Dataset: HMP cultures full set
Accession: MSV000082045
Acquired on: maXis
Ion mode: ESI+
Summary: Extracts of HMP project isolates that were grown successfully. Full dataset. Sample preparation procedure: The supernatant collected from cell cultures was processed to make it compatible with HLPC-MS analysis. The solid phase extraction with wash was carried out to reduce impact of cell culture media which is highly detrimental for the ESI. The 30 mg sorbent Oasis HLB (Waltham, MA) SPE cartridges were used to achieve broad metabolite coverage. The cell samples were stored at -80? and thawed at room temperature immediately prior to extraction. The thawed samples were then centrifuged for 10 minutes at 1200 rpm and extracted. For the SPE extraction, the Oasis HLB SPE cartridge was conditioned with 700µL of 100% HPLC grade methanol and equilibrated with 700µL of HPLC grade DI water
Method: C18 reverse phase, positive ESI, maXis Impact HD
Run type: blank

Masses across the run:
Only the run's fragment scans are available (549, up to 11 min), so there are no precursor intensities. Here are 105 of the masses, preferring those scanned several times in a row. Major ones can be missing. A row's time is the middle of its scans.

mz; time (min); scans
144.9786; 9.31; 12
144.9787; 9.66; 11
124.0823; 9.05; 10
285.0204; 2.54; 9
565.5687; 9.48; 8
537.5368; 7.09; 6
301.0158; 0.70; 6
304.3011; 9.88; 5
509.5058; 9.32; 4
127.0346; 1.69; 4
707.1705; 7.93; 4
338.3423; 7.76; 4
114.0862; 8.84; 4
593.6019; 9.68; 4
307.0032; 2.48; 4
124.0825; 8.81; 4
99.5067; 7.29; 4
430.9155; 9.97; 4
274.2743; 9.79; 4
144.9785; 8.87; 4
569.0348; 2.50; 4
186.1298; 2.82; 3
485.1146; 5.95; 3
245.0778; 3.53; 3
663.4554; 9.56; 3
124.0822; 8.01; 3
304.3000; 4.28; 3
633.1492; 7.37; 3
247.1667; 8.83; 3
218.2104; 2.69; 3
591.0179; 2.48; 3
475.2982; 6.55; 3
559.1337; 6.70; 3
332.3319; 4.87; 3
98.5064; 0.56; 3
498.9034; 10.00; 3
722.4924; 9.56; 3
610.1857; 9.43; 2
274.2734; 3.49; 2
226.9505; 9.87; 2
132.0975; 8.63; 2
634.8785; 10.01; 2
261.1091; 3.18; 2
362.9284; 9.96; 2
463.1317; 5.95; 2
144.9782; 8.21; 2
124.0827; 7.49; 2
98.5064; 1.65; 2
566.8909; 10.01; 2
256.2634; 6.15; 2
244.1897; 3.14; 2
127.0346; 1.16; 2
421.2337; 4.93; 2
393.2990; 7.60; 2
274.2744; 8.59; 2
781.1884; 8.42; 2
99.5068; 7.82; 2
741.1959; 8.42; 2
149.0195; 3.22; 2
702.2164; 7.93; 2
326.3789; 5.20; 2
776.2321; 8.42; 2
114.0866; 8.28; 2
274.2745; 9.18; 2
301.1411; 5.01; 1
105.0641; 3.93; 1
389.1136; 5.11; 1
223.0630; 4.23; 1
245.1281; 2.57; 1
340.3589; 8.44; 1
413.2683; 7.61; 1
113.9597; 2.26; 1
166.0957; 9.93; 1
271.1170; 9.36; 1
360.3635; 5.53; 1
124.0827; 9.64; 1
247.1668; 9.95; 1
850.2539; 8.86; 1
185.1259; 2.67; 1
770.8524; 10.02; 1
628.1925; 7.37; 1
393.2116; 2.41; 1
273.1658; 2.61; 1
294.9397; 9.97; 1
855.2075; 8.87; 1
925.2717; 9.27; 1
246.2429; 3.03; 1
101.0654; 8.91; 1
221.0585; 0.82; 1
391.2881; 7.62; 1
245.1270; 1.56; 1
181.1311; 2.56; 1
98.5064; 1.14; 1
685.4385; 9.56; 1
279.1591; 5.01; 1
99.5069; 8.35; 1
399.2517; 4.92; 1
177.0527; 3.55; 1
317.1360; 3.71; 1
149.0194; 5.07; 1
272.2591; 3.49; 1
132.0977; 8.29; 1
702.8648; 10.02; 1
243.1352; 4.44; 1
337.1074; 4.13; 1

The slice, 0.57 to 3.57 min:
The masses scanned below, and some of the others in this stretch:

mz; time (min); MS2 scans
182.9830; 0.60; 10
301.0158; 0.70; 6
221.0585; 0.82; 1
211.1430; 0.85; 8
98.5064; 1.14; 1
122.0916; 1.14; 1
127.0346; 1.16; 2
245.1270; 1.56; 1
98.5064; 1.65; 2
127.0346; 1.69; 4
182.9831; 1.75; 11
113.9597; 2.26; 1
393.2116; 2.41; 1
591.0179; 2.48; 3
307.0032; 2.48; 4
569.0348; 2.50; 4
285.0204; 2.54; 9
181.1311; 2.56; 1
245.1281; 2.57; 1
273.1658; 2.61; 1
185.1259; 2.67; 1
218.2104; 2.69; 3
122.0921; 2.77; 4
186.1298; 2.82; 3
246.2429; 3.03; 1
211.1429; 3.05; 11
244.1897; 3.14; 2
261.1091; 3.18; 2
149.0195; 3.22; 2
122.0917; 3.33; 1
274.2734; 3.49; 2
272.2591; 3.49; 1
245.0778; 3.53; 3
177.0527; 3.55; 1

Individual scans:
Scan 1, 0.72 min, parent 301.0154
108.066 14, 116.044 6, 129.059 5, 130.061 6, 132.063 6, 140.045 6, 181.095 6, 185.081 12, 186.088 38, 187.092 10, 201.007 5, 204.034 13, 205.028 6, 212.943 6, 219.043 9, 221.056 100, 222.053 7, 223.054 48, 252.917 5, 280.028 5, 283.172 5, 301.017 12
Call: Precursor loses SO3 to 221.056.

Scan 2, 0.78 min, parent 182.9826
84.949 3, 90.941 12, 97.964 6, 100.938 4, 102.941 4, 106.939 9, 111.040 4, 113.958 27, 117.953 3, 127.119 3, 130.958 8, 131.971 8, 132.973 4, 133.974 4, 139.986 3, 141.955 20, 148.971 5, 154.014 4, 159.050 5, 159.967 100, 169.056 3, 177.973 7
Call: Likely inorganic or metal-containing ion. Confidence 0.80.

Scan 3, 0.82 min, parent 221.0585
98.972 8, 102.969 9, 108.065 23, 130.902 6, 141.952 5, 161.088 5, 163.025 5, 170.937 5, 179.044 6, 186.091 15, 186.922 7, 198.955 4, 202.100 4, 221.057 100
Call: Ion formula C10H10ClN4+; adduct and structure open. This scan alone may not settle the call.

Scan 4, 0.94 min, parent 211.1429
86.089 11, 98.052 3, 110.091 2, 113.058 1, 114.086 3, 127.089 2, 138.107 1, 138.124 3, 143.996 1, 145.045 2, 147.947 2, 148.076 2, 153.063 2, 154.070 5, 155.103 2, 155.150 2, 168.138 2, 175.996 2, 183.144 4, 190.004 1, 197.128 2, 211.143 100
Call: Tentative composition C11H19N2O2+. This scan alone may not settle the call.

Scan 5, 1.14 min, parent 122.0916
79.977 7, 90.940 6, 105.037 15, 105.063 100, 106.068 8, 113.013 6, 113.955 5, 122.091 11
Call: Tentative composition C3H12N3O2+. Possibly formed in the source.

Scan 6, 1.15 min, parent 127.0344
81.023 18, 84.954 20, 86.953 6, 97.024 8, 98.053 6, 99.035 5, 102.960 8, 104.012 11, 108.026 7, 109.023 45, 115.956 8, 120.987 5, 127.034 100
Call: Precursor loses H2O to 109.023, CH2O to 97.024.

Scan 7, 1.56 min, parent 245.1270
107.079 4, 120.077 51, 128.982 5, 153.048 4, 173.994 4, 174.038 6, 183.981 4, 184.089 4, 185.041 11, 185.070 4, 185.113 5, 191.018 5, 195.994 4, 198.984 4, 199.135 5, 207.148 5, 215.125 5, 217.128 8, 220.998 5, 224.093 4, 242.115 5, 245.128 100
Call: Tentative composition C14H17N2O2+. This scan alone may not settle the call.

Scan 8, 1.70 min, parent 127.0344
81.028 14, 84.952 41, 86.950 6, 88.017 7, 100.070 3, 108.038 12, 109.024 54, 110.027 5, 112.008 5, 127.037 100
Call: Precursor loses H2O to 109.024, CH2O2 to 81.028.

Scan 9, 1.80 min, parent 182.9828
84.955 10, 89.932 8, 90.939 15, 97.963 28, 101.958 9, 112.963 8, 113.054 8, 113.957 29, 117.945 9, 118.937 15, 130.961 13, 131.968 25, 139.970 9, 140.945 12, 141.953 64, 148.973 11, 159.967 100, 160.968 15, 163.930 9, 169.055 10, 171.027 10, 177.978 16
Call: Likely inorganic or metal-containing ion. This scan alone may not settle the call. Confidence 0.78.

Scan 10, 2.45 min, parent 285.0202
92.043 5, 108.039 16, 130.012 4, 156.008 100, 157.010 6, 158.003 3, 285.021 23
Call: [M+H]+ of C10H9ClN4O2S; best candidate, uncertain: Sulfachloropyridazine, Nc1ccc(S(=O)(=O)Nc2ccc(Cl)nn2)cc1. Confidence 0.65.
Possible structures for C10H9ClN4O2S [M+H]+ (probability): Sulfachloropyridazine, Nc1ccc(S(=O)(=O)Nc2ccc(Cl)nn2)cc1: 0.65; none of these: 0.35

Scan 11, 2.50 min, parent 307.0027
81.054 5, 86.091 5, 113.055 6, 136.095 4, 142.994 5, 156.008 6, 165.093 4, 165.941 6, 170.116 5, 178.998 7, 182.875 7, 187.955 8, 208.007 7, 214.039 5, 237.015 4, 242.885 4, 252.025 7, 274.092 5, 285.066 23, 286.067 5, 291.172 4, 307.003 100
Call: Appears at about the same time as scan 10, and the two masses fit one molecule, C10H9ClN4O2S, as [M+H]+ there and [M+Na]+ here. That would make the ion C10H9ClN4NaO2S+.

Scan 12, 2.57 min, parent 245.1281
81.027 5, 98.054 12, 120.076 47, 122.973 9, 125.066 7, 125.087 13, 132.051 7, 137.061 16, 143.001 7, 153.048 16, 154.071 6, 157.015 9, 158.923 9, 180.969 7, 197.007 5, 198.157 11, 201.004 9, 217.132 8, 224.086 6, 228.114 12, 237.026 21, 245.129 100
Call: Precursor loses CO to 217.132. C14H17N2O2+; most likely C14H16N2O2 as [M+H]+. No structure assigned. Some main peaks are unassigned, so the spectrum may be mixed.

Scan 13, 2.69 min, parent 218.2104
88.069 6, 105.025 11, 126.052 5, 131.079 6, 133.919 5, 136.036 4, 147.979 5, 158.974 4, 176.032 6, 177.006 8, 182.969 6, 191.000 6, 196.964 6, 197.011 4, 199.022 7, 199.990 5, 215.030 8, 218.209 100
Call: Tentative composition C12H28NO2+. This scan alone may not settle the call.

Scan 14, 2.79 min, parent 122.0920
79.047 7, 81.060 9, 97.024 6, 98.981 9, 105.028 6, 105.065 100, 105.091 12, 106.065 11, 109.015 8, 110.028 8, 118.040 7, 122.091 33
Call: Precursor loses NH3 to 105.065. Tentative composition C3H12N3O2+. This scan alone may not settle the call. Confidence 0.70.
Possible structures for C3H11N3O2 [M+H]+ (probability): 3,3,3-triaminopropane-1,2-diol, NC(N)(N)C(O)CO: 0.10; none of these: 0.90

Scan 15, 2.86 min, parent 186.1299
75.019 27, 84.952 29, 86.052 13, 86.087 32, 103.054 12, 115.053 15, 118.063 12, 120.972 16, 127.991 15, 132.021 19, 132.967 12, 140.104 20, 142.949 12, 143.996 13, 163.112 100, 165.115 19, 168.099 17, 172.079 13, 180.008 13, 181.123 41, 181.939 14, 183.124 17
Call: Unassigned.

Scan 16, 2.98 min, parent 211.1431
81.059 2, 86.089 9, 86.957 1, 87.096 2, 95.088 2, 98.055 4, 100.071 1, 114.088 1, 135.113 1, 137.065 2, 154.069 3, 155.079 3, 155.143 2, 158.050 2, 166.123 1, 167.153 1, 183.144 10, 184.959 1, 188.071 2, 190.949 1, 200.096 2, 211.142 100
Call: Precursor loses CO2 to 167.153. Assigned product ions: 167.153 C10H19N2+, 166.123 C10H16NO+, 155.143 C10H19O+, 135.113 C5H15N2O2+. Tentative composition C11H19N2O2+.

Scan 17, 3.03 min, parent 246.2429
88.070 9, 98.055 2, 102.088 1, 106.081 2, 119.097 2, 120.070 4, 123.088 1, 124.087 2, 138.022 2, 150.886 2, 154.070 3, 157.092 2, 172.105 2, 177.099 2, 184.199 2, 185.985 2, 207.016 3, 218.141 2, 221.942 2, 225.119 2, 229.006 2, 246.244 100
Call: Tentative composition C14H32NO2+.

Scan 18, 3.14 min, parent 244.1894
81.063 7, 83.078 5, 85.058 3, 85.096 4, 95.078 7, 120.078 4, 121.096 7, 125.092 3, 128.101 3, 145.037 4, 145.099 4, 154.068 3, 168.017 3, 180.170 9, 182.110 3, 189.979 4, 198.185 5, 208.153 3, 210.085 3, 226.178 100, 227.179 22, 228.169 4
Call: Precursor loses H2O to 226.178. Tentatively N-Undecanoylglycine, CCCCCCCCCCC(=O)NCC(=O)O or a related isomer (C13H25NO3, [M+H]+). This scan alone may not settle the call. Confidence 0.53.
Possible structures for C13H25NO3 [M+H]+ (probability): N-Undecanoylglycine, CCCCCCCCCCC(=O)NCC(=O)O: 0.39; none of these: 0.61

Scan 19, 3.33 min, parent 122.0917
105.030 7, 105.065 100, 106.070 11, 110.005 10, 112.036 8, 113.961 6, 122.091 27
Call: Precursor loses NH3 to 105.065. Formula candidates: C3H12N3O2+, score 0.75. If right, neutral C3H11N3O2, [M+H]+.

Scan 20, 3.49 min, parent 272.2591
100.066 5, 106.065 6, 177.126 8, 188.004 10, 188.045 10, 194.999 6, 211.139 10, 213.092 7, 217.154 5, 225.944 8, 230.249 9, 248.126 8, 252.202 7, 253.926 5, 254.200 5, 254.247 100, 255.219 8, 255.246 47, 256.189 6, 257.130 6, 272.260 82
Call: Precursor loses H2O to 254.247. Tentative composition C16H34NO2+. Confidence 0.74.

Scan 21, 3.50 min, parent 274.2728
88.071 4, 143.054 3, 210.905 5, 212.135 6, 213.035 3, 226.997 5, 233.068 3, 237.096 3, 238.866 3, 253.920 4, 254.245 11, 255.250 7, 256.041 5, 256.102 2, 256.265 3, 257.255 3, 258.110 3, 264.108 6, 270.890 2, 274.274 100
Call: Tentative composition C16H36NO2+. This scan alone may not settle the call.

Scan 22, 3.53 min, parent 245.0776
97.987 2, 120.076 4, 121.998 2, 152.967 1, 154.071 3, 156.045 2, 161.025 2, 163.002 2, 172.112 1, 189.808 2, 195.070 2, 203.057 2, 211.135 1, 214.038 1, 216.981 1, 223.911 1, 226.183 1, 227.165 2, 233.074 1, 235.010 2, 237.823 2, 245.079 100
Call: Tentative composition C12H14NaO4+. This scan alone may not settle the call.

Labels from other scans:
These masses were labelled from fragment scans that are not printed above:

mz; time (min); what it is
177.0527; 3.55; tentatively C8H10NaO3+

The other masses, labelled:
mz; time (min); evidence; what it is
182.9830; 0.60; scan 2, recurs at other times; probably an inorganic or metal-containing ion (perhaps background, or a peak's tail)
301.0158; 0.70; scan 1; unassigned
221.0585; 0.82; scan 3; probably C10H10ClN4+
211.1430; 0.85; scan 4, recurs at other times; tentatively C11H19N2O2+ (perhaps background, or a peak's tail)
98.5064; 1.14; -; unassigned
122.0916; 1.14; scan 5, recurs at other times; tentatively C3H12N3O2+ (perhaps background, or a peak's tail)
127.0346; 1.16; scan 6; unassigned
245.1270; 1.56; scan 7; tentatively C14H17N2O2+
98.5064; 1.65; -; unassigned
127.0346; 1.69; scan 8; unassigned
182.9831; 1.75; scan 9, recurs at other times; probably an inorganic or metal-containing ion (perhaps background, or a peak's tail)
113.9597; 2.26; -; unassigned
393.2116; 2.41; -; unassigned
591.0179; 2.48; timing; probably [2M+Na]+ of the molecule that gives 285.0204 (tentatively Sulfachloropyridazine), often an added standard
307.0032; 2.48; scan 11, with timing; probably [M+Na]+ of the molecule that gives 285.0204 (tentatively Sulfachloropyridazine), often an added standard
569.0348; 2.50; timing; probably [2M+H]+ of the molecule that gives 285.0204 (tentatively Sulfachloropyridazine), often an added standard
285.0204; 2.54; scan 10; tentatively Sulfachloropyridazine, C10H9ClN4O2S [M+H]+, often an added standard
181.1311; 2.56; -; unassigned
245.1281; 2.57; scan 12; probably C14H16N2O2 [M+H]+ (the spectrum may be mixed)
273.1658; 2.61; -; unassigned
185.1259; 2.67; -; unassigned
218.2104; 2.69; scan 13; tentatively C12H28NO2+
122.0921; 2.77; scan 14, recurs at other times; tentatively C3H12N3O2+ (perhaps background, or a peak's tail)
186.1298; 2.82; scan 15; unassigned
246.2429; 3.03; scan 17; tentatively C14H32NO2+
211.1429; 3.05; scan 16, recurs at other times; tentatively C11H19N2O2+ (perhaps background, or a peak's tail)
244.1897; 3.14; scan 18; tentatively N-Undecanoylglycine or an isomer, C13H25NO3 [M+H]+
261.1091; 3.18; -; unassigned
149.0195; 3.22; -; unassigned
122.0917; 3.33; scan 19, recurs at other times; unassigned (perhaps background, or a peak's tail)
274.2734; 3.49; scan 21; tentatively C16H36NO2+
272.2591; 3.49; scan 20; tentatively C16H34NO2+
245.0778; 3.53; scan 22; tentatively C12H14NaO4+

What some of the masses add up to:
- At 2.54 min, 4 masses probably come from one molecule, tentatively Sulfachloropyridazine (C10H9ClN4O2S), often an added standard: 285.0204 [M+H]+, 307.0032 [M+Na]+, 569.0348 [2M+H]+ and 591.0179 [2M+Na]+.